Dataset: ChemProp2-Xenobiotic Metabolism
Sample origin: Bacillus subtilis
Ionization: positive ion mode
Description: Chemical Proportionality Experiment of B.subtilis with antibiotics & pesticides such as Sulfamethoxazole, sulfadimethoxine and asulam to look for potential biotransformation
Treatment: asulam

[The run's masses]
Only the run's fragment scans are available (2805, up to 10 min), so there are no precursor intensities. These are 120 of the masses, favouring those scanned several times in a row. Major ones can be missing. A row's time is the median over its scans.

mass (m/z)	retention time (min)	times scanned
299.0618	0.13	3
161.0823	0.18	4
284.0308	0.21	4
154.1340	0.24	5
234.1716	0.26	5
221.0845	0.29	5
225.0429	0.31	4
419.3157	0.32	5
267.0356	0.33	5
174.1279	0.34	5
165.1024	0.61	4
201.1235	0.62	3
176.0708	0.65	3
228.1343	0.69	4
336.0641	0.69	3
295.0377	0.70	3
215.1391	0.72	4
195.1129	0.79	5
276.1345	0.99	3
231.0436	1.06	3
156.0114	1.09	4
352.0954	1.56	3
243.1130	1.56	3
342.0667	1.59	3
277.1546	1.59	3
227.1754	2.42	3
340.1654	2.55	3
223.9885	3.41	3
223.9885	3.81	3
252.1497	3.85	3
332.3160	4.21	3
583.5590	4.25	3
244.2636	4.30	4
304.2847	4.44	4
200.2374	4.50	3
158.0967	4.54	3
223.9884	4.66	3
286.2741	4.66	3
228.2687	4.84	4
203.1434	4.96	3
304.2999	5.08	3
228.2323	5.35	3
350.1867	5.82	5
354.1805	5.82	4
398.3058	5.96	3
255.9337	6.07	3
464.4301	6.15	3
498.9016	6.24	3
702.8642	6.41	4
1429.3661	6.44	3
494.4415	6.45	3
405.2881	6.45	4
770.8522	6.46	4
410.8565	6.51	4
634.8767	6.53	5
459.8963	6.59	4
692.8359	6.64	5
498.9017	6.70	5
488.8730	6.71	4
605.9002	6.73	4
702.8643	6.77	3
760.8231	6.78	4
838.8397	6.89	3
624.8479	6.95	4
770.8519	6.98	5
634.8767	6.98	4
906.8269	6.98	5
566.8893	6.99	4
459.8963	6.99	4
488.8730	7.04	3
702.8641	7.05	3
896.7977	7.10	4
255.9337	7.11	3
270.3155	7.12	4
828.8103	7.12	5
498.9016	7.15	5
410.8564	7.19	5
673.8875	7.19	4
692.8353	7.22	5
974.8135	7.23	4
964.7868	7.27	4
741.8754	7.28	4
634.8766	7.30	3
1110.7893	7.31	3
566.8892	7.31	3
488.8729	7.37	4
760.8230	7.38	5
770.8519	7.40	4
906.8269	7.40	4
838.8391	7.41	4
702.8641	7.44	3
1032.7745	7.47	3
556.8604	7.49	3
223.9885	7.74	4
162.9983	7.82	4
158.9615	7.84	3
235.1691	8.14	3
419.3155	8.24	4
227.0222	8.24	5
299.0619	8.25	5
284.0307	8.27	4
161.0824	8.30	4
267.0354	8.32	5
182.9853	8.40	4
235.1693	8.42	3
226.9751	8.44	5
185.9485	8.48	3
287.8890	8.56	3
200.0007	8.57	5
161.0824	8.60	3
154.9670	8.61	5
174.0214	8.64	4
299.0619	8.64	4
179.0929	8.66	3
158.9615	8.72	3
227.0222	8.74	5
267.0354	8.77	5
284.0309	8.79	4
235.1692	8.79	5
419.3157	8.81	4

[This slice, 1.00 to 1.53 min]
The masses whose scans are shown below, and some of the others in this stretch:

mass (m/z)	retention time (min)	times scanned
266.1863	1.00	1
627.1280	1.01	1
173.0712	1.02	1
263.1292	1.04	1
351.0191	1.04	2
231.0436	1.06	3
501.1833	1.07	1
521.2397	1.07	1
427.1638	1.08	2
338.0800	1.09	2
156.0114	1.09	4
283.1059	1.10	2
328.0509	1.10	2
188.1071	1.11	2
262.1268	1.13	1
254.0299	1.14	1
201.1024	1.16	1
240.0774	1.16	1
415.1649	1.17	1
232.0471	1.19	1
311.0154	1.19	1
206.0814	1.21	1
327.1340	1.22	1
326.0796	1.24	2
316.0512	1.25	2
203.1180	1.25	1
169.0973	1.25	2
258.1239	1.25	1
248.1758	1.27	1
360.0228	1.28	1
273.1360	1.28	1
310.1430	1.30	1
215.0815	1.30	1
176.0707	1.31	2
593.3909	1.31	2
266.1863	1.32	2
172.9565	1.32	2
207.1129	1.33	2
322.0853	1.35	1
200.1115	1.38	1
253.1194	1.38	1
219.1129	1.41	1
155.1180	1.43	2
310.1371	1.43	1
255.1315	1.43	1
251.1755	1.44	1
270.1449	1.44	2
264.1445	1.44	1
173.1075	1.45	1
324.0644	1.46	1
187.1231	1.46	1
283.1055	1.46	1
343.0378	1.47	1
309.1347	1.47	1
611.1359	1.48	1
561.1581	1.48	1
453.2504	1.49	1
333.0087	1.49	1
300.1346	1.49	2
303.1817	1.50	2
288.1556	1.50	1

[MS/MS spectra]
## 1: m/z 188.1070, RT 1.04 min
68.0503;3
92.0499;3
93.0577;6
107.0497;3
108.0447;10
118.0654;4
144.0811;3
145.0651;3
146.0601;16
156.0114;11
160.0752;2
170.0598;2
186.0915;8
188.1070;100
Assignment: Best ion formula, uncertain: C12H14NO+. Estimated probability 0.83.
Assigned peaks: m/z 68.0503 C4H6N+; m/z 92.0499 C6H6N+ (C6H8O lost); m/z 93.0577 C6H7N+•; m/z 107.0497 C7H7O+ (C5H7N lost); m/z 108.0447 C6H6NO+ (C6H8 lost); m/z 118.0654 C8H8N+ (C4H6O lost); m/z 144.0811 C10H10N+ (C2H4O lost); m/z 145.0651 C10H9O+ (C2H5N lost); m/z 146.0601 C9H8NO+ (C3H6 lost); m/z 160.0752 C10H10NO+ (C2H4 lost); m/z 188.1070 C12H14NO+ precursor

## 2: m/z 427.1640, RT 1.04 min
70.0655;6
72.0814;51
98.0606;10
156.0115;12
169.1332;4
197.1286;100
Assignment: Fragments with one fitting formula: 98.0606 C5H8NO+, 70.0655 C4H8N+.

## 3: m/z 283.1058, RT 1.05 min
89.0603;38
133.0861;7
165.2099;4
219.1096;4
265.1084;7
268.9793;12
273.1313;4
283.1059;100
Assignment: Tentatively cyclo(tyrosyl-prolyl), O=C1NC(Cc2ccc(O)cc2)C(=O)N2CCCC12 or a related isomer (C14H16N2O3, [M+Na]+). Estimated probability 0.68.

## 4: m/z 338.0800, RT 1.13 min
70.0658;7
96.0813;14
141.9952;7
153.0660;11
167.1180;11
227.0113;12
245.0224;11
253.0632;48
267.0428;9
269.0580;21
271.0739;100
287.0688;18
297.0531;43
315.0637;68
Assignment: Fragments with one fitting formula: 153.0660 C7H9N2O2+, 96.0813 C6H10N+.

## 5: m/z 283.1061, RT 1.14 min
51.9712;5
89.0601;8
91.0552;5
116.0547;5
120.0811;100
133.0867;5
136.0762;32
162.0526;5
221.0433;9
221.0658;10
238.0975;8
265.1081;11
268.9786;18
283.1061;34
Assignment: [M+Na]+ of C14H16N2O3; probably cyclo(tyrosyl-prolyl), O=C1NC(Cc2ccc(O)cc2)C(=O)N2CCCC12 or a near isomer. Estimated probability 0.71. Likely class: Carboxylic acids and derivatives. This ion alone may not settle the call.
Assigned peaks: m/z 91.0552 C7H7+; m/z 120.0811 C8H10N+; m/z 136.0762 C8H10NO+; m/z 162.0526 C7H9NNaO2+; m/z 283.1061 C14H16N2NaO3+ precursor

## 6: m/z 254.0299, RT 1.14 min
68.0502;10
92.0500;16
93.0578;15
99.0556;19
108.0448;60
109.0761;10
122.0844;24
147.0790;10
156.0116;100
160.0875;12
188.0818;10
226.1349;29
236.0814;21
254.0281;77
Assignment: Fragments with one fitting formula: 108.0448 C6H6NO+, 92.0500 C6H6N+. Candidate ion formulas, none certain: C11H12NO2S2+ 0.10.

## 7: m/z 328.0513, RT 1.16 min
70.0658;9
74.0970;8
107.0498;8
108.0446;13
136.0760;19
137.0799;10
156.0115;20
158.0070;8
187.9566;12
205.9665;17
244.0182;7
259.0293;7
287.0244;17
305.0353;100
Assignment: Fragments with one fitting formula: 108.0446 C6H6NO+, 107.0498 C7H7O+, 74.0970 C4H12N+.

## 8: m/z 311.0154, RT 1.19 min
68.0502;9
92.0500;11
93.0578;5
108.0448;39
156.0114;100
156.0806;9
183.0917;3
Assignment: The ion is C12H11N2O4S2+. Estimated probability 0.92. Likely class: Benzene and substituted derivatives.
Assigned peaks: m/z 68.0502 C4H6N+; m/z 92.0500 C6H6N+; m/z 108.0448 C6H6NO+; m/z 156.0114 C6H6NO2S+; m/z 156.0806 C11H10N+

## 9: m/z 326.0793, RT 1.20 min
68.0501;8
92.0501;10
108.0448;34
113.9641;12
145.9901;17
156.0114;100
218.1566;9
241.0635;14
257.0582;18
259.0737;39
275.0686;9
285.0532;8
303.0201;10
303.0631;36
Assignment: Probably not a sample metabolite as such: iron adduct ion, FeC12H20N3O4+. A better scan would help confirm this. Estimated probability 0.76.

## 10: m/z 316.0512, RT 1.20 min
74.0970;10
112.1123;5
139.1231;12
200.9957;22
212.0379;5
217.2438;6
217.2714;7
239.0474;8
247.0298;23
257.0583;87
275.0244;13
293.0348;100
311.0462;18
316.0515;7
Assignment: Probably not a sample metabolite as such: iron adduct ion, FeC14H16N2O3+. Estimated probability 0.58.

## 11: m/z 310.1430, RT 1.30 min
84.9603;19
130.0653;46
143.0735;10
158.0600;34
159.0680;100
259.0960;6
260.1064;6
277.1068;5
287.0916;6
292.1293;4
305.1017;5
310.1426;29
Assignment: Ion C19H20NO3+, likely [M+H]+ of C19H19NO3; structure open. Estimated probability 0.72.
Assigned peaks: m/z 130.0653 C9H8N+; m/z 143.0735 C10H9N+•; m/z 158.0600 C10H8NO+; m/z 159.0680 C10H9NO+•; m/z 310.1426 C19H20NO3+ precursor

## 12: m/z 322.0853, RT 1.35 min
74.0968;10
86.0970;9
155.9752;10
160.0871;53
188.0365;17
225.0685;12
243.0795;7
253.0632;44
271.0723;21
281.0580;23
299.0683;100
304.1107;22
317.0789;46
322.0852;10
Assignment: Probably not a sample metabolite as such: iron adduct ion, FeC13H20N3O3+. Estimated probability 0.69.

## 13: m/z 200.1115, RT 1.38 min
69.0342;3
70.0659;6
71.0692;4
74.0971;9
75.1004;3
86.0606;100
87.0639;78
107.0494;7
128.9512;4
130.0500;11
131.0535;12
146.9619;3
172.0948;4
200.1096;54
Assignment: Fragments with one fitting formula: 86.0606 C4H8NO+.

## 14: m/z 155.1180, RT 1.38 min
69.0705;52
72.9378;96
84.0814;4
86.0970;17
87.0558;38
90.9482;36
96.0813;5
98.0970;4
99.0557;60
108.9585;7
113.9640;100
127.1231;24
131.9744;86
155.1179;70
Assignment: The ion is C8H15N2O+. A better scan would help confirm this. Some main peaks are unassigned, so the spectrum may be mixed.

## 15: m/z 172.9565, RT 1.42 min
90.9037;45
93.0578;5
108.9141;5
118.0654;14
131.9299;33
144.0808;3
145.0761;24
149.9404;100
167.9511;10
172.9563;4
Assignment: Likely inorganic or metal-containing ion. Estimated probability 0.80.

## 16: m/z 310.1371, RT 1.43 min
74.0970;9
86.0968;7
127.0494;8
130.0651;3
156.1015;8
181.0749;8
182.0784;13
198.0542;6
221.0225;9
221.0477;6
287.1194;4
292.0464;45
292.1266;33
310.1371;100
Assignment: Ion C12H21N3NaO5+, likely [M+Na]+ of C12H21N3O5; structure open. A better scan would help confirm this. Estimated probability 0.80.
Assigned peaks: m/z 74.0970 C4H12N+; m/z 86.0968 C5H12N+; m/z 130.0651 C9H8N+; m/z 156.1015 C8H14NO2+; m/z 292.1266 C12H19N3NaO4+ (H2O lost); m/z 310.1371 C12H21N3NaO5+ precursor

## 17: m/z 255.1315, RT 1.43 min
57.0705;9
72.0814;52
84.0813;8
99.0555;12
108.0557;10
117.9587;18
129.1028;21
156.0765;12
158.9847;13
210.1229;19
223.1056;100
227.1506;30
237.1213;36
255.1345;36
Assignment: Losses from the precursor: H2O to 237.1213, CH4O to 223.1056. Fragments with one fitting formula: 129.1028 C6H13N2O+, 108.0557 C5H6N3+, 99.0555 C4H7N2O+, 84.0813 C5H10N+, 72.0814 C4H10N+, 57.0705 C4H9+. Candidate ion formulas, none certain: C10H20N2NaO4+ 0.19.

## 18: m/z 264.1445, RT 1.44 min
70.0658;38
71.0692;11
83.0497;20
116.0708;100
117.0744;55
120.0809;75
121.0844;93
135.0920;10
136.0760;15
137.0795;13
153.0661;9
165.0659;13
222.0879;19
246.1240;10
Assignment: Fragments with one fitting formula: 153.0661 C7H9N2O2+, 135.0920 C8H11N2+, 116.0708 C5H10NO2+, 83.0497 C5H7O+.

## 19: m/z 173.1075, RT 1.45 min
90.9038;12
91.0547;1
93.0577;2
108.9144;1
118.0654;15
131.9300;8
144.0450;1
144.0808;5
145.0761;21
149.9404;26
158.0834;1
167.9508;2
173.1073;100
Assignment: The ion is C11H13N2+.

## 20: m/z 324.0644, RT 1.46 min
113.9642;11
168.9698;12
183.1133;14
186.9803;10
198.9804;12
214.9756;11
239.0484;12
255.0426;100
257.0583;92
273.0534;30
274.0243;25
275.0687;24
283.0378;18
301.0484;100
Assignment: Probably not a sample metabolite as such: iron adduct ion, FeC12H18N3O4+. Estimated probability 0.79.

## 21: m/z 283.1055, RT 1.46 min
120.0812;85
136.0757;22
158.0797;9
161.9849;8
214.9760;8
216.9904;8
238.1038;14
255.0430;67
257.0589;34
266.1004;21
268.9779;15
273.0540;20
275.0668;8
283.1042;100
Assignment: The ion is C14H16N2NaO3+. This ion alone may not settle the call.

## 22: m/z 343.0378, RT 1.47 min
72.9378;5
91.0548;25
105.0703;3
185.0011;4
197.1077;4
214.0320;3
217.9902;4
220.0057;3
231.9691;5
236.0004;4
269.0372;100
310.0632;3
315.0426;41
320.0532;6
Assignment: Losses from the precursor: CO to 315.0426, C2H2O3 to 269.0372. Fragments with one fitting formula: 91.0548 C7H7+. Often a marker: 91.0548 (benzyl or tropylium); isomers are possible.

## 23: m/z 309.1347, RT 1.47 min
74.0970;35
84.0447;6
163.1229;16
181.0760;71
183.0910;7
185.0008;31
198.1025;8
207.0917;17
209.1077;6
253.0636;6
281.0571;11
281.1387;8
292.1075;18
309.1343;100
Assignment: Ion C17H17N4O2+, likely [M+H]+ of C17H16N4O2; structure open.

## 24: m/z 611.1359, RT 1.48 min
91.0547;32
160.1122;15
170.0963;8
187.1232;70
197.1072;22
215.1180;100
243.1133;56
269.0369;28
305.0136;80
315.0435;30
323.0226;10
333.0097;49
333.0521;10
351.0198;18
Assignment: Fragments with one fitting formula: 170.0963 C12H12N+, 160.1122 C11H14N+, 91.0547 C7H7+. Often a marker: 91.0547 (benzyl or tropylium); isomers are possible.

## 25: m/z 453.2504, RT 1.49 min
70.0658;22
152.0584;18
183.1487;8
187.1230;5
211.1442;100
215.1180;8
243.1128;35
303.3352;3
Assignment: Best ion formula, uncertain: C25H33N4O4+. Estimated probability 0.77.
Assigned peaks: m/z 70.0658 C4H8N+; m/z 152.0584 C7H8N2O2+•; m/z 183.1487 C10H19N2O+; m/z 187.1230 C12H15N2+; m/z 211.1442 C11H19N2O2+; m/z 215.1180 C13H15N2O+; m/z 243.1128 C14H15N2O2+

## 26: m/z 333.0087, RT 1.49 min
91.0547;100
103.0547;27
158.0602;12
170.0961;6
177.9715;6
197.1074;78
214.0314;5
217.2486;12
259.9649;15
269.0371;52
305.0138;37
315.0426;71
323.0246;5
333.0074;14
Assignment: Losses from the precursor: CO to 305.0138. Fragments with one fitting formula: 103.0547 C8H7+, 91.0547 C7H7+. Often a marker: 91.0547 (benzyl or tropylium); isomers are possible.

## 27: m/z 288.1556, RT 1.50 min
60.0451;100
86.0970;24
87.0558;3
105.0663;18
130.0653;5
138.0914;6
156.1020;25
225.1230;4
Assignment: Comes out with scan 16, and the two masses fit one molecule, C12H21N3O5, as [M+Na]+ there and [M+H]+ here. So this ion is probably C12H22N3O5+.
Assigned peaks: m/z 60.0451 C2H6NO+; m/z 86.0970 C5H12N+; m/z 105.0663 C3H9N2O2+; m/z 130.0653 C9H8N+; m/z 138.0914 C8H12NO+; m/z 156.1020 C8H14NO2+; m/z 225.1230 C11H17N2O3+ (CH5NO2 lost)

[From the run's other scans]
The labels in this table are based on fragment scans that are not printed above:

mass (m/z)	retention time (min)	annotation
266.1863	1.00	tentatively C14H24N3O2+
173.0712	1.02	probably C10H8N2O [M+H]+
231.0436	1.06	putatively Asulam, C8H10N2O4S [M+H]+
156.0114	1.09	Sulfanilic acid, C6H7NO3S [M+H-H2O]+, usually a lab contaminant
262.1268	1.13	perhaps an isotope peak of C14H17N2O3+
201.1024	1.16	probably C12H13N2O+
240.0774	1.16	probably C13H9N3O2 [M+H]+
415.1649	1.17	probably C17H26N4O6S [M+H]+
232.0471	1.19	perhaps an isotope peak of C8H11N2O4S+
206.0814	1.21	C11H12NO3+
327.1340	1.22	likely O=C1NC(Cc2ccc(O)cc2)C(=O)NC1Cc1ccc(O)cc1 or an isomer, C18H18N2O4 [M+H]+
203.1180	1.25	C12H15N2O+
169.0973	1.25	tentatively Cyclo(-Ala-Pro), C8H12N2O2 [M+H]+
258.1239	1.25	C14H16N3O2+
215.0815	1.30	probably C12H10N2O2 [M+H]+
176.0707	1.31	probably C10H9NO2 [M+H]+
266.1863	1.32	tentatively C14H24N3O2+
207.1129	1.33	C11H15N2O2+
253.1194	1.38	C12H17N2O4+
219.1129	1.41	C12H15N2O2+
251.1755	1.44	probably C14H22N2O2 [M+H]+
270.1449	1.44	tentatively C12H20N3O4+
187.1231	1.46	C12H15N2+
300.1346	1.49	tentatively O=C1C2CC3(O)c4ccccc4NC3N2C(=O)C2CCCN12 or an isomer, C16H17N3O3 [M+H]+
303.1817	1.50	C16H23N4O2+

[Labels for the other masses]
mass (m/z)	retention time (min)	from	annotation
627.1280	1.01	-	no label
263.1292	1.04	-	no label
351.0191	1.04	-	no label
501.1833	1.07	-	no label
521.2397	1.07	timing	probably [2M+H]+ of the molecule that gives 283.1059 (likely cyclo(tyrosyl-prolyl) or an isomer)
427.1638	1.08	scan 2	no label
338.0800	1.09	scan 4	no label
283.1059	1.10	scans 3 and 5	likely cyclo(tyrosyl-prolyl) or an isomer, C14H16N2O3 [M+Na]+
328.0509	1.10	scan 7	no label
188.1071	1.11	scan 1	tentatively C12H14NO+
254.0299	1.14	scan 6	no label
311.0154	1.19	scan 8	C12H11N2O4S2+
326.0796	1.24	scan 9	probably an iron adduct ion
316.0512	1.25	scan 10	probably an iron adduct ion
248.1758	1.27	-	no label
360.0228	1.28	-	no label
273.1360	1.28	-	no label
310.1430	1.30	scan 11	probably C19H19NO3 [M+H]+
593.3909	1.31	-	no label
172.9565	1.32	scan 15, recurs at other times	probably an inorganic or metal-containing ion (perhaps background, or a peak's tail)
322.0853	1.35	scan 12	probably an iron adduct ion
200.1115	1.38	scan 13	no label
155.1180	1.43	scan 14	probably C8H15N2O+ (the spectrum may be mixed)
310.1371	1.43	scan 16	probably C12H21N3O5 [M+Na]+
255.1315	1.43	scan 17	no label
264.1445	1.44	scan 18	no label
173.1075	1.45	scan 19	probably C11H13N2+
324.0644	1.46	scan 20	probably an iron adduct ion
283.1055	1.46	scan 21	probably C14H16N2NaO3+
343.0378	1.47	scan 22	no label
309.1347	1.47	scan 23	probably C17H16N4O2 [M+H]+
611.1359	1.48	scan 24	no label
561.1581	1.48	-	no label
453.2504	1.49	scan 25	tentatively C25H33N4O4+
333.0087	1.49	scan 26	no label
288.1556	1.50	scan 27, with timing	probably [M+H]+ of the molecule that gives 310.1371 (C12H21N3O5)

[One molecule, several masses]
- At 1.10 min, 2 masses probably come from one molecule, likely cyclo(tyrosyl-prolyl) or an isomer (C14H16N2O3): 283.1059 [M+Na]+ and 521.2397 [2M+H]+.
- At 1.43 min, 2 masses probably come from one molecule, C12H21N3O5: 310.1371 [M+Na]+ and 288.1556 [M+H]+.